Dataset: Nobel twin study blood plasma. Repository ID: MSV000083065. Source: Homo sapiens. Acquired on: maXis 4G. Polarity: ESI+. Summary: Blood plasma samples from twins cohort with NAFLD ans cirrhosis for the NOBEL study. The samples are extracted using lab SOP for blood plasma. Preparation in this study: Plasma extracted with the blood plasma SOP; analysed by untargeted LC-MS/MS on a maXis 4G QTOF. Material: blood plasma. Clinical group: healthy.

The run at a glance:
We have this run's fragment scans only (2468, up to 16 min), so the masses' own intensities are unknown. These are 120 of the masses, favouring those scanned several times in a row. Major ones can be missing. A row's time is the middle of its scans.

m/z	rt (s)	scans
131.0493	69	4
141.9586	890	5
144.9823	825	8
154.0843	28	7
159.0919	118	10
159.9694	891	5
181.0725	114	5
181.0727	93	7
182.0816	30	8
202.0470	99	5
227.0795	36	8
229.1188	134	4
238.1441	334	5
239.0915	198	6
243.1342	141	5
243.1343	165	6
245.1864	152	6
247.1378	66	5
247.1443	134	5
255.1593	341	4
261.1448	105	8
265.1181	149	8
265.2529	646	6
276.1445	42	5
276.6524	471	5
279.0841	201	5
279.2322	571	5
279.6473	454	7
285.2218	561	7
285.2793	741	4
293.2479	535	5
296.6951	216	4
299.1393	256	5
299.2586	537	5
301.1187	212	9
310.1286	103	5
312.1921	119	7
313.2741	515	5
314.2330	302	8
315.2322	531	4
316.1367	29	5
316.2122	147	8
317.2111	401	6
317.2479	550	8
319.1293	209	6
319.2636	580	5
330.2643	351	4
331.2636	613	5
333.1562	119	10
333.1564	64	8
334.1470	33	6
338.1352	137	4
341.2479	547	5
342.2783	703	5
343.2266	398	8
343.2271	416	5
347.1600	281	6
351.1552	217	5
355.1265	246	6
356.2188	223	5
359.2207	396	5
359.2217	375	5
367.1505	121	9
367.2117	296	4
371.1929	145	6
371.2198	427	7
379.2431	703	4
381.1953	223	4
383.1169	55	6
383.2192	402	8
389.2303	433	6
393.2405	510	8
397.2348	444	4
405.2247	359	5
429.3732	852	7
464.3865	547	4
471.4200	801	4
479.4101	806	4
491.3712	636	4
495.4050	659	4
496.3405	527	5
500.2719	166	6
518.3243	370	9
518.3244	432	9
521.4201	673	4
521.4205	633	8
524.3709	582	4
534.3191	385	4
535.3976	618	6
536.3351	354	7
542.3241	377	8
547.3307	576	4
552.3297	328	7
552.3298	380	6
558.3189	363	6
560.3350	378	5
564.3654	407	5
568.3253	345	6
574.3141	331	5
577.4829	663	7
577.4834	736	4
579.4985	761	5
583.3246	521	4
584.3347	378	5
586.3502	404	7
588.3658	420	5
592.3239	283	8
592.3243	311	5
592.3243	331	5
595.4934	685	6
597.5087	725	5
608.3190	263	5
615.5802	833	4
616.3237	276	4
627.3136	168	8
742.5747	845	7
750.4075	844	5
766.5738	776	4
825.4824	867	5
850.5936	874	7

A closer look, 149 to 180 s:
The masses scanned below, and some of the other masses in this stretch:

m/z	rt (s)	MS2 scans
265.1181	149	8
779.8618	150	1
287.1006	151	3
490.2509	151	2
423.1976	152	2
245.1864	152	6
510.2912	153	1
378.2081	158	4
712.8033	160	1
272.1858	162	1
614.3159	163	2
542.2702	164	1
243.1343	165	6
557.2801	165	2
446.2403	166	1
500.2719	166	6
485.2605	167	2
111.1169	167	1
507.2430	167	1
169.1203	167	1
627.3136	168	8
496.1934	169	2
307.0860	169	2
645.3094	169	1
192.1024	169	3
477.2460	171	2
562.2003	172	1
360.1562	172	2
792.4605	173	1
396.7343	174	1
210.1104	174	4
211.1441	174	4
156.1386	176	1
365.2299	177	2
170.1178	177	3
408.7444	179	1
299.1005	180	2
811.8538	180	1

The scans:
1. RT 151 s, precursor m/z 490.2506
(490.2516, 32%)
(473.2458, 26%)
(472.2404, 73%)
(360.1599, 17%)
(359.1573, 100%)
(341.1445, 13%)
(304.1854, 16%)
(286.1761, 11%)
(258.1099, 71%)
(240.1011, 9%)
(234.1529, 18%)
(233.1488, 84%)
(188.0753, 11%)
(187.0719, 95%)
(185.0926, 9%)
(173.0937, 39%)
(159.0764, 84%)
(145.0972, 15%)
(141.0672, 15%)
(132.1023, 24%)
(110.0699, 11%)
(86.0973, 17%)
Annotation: Ion formula probably C20H36N5O9+.
Peak formulas, by exact mass:
  86.0973: C5H12N+
  132.1023: C6H14NO2+
  145.0972: C6H13N2O2+
  159.0764: C6H11N2O3+
  185.0926: C8H13N2O3+
  187.0719: C7H11N2O4+
  258.1099: C12H18O6+•
  286.1761: C13H24N3O4+
  359.1573: C14H23N4O7+
  472.2404: C20H34N5O8+ (loss of H2O)
  490.2516: precursor

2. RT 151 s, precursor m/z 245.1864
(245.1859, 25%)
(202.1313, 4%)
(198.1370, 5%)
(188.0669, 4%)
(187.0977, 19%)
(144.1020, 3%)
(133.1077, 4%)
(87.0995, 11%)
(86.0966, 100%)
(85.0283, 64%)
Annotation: Composition C12H25N2O3+; not identified further.
Peak formulas, by exact mass:
  85.0283: C4H5O2+
  86.0966: C5H12N+
  245.1859: precursor

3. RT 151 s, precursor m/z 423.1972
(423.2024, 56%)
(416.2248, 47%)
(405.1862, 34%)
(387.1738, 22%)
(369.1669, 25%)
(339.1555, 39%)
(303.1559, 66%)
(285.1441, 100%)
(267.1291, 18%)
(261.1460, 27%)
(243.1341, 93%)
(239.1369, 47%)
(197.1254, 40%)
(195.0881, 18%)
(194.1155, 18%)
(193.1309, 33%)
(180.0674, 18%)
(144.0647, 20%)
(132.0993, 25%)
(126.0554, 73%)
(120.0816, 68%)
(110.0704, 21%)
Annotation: Neutral losses: H2O to 405.1862, C6H12O6 to 243.1341. By mass alone: 126.0554 C6H8NO2+.

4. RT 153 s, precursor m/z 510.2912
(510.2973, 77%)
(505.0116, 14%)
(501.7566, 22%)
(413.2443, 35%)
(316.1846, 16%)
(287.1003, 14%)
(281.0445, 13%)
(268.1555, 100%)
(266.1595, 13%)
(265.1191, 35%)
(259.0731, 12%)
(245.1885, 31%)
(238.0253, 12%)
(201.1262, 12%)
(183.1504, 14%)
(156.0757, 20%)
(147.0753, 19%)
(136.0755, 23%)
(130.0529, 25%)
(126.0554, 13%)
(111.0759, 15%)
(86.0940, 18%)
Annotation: By mass alone: 136.0755 C8H10NO+, 126.0554 C6H8NO2+.

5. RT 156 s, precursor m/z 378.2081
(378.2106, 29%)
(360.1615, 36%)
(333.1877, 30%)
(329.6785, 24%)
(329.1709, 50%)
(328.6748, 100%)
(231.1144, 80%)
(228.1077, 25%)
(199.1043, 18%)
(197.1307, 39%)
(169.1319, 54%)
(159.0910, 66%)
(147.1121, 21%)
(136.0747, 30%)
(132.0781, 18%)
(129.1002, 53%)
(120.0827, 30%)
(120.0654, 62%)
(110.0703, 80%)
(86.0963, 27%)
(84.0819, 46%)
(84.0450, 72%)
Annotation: Neutral losses: CH3NO to 333.1877. By mass alone: 120.0654 C4H10NO3+, 86.0963 C5H12N+, 84.0450 C4H6NO+.

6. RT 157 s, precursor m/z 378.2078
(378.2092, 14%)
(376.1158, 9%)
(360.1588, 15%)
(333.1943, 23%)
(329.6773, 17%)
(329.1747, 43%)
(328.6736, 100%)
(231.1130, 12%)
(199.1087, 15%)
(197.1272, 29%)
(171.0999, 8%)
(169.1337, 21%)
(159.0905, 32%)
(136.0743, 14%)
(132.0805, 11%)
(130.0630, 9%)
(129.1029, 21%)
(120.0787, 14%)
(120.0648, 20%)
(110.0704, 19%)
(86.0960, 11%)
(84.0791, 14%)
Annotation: By mass alone: 169.1337 C9H17N2O+, 132.0805 C9H10N+, 86.0960 C5H12N+.

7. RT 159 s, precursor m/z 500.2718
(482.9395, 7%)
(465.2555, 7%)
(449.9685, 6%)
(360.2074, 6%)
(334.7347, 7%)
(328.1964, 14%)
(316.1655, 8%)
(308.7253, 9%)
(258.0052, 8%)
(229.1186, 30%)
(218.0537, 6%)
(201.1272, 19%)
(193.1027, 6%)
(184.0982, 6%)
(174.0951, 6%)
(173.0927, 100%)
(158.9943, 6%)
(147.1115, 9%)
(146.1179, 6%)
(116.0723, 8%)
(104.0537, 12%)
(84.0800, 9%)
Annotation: Ion C22H38N5O8+, likely [M+H]+ of C22H37N5O8; structure open. This scan alone may not settle the call.
Peak formulas, by exact mass:
  84.0800: C5H10N+
  146.1179: C7H16NO2+
  173.0927: C7H13N2O3+
  201.1272: C14H17O+
  229.1186: C10H17N2O4+
  328.1964: C13H30NO8+

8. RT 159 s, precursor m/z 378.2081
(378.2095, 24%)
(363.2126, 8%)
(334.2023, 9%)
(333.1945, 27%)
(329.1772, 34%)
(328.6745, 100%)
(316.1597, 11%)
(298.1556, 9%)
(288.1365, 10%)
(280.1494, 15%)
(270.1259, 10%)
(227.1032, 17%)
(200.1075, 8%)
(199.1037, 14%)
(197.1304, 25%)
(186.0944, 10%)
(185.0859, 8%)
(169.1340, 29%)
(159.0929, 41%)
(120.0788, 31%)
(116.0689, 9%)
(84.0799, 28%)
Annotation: By mass alone: 169.1340 C9H17N2O+.

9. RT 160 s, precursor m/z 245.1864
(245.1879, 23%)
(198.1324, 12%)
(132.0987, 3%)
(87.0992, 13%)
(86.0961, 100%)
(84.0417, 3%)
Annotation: Tentatively Leucylleucine, CC(C)CC(N)C(=O)NC(CC(C)C)C(=O)O or a related isomer (C12H24N2O3, [M+H]+). Class: Carboxylic acids and derivatives. This scan alone may not settle the call.
Structure candidates for C12H24N2O3 [M+H]+, most likely first:
  Leucylleucine, CC(C)CC(N)C(=O)NC(CC(C)C)C(=O)O 0.32
  H-Leu-Ile-OH, CCC(C)C(NC(=O)C(N)CC(C)C)C(=O)O 0.11
  H-Ile-Leu-OH, CCC(C)C(N)C(=O)NC(CC(C)C)C(=O)O 0.04
  not listed 0.53
Peak formulas, by exact mass:
  86.0961: C5H12N+
  245.1879: precursor

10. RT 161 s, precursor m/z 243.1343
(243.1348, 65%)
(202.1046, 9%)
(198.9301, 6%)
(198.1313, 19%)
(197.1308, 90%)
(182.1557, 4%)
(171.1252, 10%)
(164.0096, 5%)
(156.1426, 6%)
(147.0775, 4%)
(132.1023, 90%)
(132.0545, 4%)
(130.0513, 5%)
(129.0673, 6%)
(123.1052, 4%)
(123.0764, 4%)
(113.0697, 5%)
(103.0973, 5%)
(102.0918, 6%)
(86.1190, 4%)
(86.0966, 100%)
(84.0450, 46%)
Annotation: Ion C11H19N2O4+, likely [M+H]+ of C11H18N2O4; structure open. Class: Carboxylic acids and derivatives. This scan alone may not settle the call.
Peak formulas, by exact mass:
  84.0450: C4H6NO+
  86.0966: C5H12N+
  102.0918: C5H12NO+
  123.0764: C3H11N2O3+
  132.1023: C6H14NO2+
  147.0775: C5H11N2O3+ (loss of C6H8O)
  243.1348: precursor

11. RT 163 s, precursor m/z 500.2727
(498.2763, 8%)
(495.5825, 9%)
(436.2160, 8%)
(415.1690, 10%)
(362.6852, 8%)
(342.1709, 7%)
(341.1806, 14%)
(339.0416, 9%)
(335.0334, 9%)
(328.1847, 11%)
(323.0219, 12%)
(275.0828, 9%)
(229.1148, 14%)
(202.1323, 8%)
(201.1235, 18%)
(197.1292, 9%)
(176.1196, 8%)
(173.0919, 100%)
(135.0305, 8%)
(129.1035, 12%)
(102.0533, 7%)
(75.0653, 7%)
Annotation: Ion C22H38N5O8+, likely [M+H]+ of C22H37N5O8; structure open. This scan alone may not settle the call.
Peak formulas, by exact mass:
  135.0305: C5H3N4O+
  173.0919: C7H13N2O3+
  197.1292: C10H17N2O2+
  201.1235: C9H17N2O3+
  229.1148: C5H17N4O6+
  342.1709: C20H24NO4+
  415.1690: C16H25N5O8+•

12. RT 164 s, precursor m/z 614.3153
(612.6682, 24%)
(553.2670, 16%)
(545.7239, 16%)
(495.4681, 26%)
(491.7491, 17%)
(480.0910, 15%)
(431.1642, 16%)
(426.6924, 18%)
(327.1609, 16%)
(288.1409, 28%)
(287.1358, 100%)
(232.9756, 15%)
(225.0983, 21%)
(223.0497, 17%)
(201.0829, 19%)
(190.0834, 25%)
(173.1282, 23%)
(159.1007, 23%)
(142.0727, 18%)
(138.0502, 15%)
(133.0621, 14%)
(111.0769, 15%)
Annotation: By mass alone: 173.1282 C8H17N2O2+.

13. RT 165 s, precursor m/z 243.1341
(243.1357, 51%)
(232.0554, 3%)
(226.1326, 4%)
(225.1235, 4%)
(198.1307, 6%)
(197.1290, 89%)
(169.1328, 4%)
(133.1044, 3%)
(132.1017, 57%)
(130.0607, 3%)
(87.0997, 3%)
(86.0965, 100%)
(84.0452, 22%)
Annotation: Neutral losses: CH2O2 to 197.1290. Formula candidates: C11H19N2O4+, score 0.94. Top candidate: [M+H]+ of C11H18N2O4. Under C11H19N2O4+: fragment formulas: 225.1235 C11H17N2O3+, 197.1290 C10H17N2O2+, 169.1328 C9H17N2O+, 132.1017 C6H14NO2+, 86.0965 C5H12N+, 84.0452 C4H6NO+. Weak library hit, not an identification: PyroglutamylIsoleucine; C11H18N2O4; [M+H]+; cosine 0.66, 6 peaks.

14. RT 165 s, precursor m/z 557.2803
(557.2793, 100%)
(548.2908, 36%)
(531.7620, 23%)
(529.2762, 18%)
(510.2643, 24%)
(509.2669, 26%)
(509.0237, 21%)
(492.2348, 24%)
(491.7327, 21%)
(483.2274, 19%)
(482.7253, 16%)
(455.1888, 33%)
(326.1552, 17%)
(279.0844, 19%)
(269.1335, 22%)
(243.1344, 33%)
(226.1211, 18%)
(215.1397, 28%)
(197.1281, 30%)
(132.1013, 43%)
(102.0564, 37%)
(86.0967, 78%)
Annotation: By mass alone: 86.0967 C5H12N+.

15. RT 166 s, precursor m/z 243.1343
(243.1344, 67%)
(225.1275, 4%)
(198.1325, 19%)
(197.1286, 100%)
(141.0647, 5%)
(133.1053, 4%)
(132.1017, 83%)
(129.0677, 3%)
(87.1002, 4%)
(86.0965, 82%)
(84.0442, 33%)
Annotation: Composition C11H19N2O4+; not identified further. Class: Carboxylic acids and derivatives.
Peak formulas, by exact mass:
  84.0442: C4H6NO+
  86.0965: C5H12N+
  132.1017: C6H14NO2+
  197.1286: C10H17N2O2+ (loss of CH2O2)
  243.1344: precursor

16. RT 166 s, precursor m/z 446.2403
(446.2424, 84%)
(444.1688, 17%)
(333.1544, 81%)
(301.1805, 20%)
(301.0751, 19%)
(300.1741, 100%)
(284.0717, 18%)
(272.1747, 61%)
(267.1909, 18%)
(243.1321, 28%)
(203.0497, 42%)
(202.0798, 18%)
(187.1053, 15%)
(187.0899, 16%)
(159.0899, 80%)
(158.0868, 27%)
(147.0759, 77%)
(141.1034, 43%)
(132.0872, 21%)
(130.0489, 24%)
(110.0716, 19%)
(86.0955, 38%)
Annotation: Ion C22H32N5O5+, likely [M+H]+ of C22H31N5O5; structure open.

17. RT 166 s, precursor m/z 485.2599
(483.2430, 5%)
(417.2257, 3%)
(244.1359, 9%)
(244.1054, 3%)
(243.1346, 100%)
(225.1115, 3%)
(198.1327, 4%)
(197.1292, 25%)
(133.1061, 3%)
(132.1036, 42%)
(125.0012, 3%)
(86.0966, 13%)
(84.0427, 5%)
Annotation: Appears at about the same time as scan 10, and the two masses fit one molecule, C11H18N2O4, as [M+H]+ there and [2M+H]+ here. That would make the ion C22H37N4O8+.
Peak formulas, by exact mass:
  86.0966: C5H12N+
  197.1292: C10H17N2O2+
  243.1346: C11H19N2O4+

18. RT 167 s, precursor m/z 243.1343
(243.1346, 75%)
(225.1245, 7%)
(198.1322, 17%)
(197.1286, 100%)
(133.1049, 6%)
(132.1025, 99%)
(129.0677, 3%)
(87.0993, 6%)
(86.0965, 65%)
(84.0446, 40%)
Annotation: Composition C11H19N2O4+; not identified further. Class: Carboxylic acids and derivatives.
Peak formulas, by exact mass:
  84.0446: C4H6NO+
  86.0965: C5H12N+
  132.1025: C6H14NO2+
  197.1286: C10H17N2O2+ (loss of CH2O2)
  243.1346: precursor

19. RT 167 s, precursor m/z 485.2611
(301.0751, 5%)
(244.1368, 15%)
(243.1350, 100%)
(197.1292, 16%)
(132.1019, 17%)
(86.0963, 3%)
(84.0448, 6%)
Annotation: Appears at about the same time as scan 10, and the two masses fit one molecule, C11H18N2O4, as [M+H]+ there and [2M+H]+ here. The ion is then C22H37N4O8+.
Peak formulas, by exact mass:
  84.0448: C4H6NO+
  132.1019: C6H14NO2+
  197.1292: C10H17N2O2+
  243.1350: C11H19N2O4+

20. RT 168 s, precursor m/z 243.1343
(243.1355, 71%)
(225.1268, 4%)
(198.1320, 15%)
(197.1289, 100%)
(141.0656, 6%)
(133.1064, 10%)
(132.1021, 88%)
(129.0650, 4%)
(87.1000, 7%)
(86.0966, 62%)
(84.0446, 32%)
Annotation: Level 3: related to the [M+H]+ ion of Pyroglutamylvaline, CC(C)C(NC(=O)C1CCC(=O)N1)C(=O)O, with +CH2 (+14.0157 Da). (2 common, 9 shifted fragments) So [M+H]+ of C11H18N2O4. Most simply one more CH2 (methylated form or homolog), position undetermined. The scaffold is a hypothesis.
Peak formulas, by exact mass:
  84.0446: C4H6NO+
  86.0966: C5H12N+
  129.0650: C5H9N2O2+
  132.1021: C6H14NO2+
  197.1289: C10H17N2O2+ (loss of CH2O2)
  243.1355: precursor

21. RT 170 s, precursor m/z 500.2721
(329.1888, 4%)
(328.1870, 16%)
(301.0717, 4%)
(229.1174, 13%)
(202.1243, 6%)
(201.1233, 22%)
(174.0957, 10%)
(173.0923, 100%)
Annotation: Ion C22H38N5O8+, likely [M+H]+ of C22H37N5O8; structure open.
Structure candidates for C22H37N5O8 [M+H]+, most likely first:
  CC(C)CC(NC(=O)C(N)CC(=O)O)C(=O)NC(C(=O)N1CCCC1C(=O)NCC(=O)O)C(C)C (in silico) 0.06
  CC(C)CC(N)C(=O)NC(CC(=O)O)C(=O)NC(C(=O)N1CCCC1C(=O)NCC(=O)O)C(C)C (in silico) 0.04
  not listed 0.90
Peak formulas, by exact mass:
  173.0923: C7H13N2O3+
  201.1233: C9H17N2O3+
  229.1174: C8H15N5O3+•
  328.1870: C15H26N3O5+

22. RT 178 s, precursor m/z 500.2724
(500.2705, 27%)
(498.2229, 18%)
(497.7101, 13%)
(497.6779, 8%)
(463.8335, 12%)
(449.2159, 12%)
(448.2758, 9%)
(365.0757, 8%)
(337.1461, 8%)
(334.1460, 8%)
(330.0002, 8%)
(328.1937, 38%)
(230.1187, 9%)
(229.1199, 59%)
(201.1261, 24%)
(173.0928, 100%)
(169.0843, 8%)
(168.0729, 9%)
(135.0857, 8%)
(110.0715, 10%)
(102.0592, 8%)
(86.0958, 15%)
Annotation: Ion C22H38N5O8+, likely [M+H]+ of C22H37N5O8; structure open. This scan alone may not settle the call.
Peak formulas, by exact mass:
  86.0958: C5H12N+
  110.0715: C5H8N3+
  173.0928: C7H13N2O3+
  201.1261: C12H15N3+•
  449.2159: C22H31N3O7+•
  500.2705: precursor

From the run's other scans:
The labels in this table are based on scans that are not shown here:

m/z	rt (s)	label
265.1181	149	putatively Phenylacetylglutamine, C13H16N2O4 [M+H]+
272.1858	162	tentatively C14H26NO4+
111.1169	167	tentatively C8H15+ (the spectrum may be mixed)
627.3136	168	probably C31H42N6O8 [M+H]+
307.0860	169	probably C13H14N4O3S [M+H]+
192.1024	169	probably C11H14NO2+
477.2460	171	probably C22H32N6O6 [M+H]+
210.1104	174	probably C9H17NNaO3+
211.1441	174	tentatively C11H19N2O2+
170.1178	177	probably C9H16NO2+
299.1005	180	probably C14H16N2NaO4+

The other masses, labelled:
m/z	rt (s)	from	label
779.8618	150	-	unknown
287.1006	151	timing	probably [M+Na]+ of the molecule that gives 265.1181 (putatively Phenylacetylglutamine)
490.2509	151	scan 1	tentatively C20H36N5O9+
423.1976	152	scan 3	unknown
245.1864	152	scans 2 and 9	tentatively Leucylleucine or an isomer, C12H24N2O3 [M+H]+
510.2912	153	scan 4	unknown
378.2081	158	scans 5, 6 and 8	unknown
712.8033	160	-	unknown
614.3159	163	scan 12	unknown
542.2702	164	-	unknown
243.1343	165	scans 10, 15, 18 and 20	probably C11H18N2O4 [M+H]+
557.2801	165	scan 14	unknown
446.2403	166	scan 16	probably C22H31N5O5 [M+H]+
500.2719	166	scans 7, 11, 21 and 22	probably C22H37N5O8 [M+H]+
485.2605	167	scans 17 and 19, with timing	probably [2M+H]+ of the molecule that gives 243.1343 (C11H18N2O4)
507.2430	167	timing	probably [2M+Na]+ of the molecule that gives 243.1343 (C11H18N2O4)
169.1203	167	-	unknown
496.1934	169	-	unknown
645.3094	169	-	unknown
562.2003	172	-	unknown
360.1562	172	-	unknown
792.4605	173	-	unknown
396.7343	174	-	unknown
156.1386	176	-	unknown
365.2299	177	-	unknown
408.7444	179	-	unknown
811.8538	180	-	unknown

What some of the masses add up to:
- At 149 s, 2 masses probably come from one molecule, putatively Phenylacetylglutamine (C13H16N2O4): 265.1181 [M+H]+ and 287.1006 [M+Na]+.
- At 165 s, 3 masses probably come from one molecule, C11H18N2O4: 243.1343 [M+H]+, 485.2605 [2M+H]+ and 507.2430 [2M+Na]+.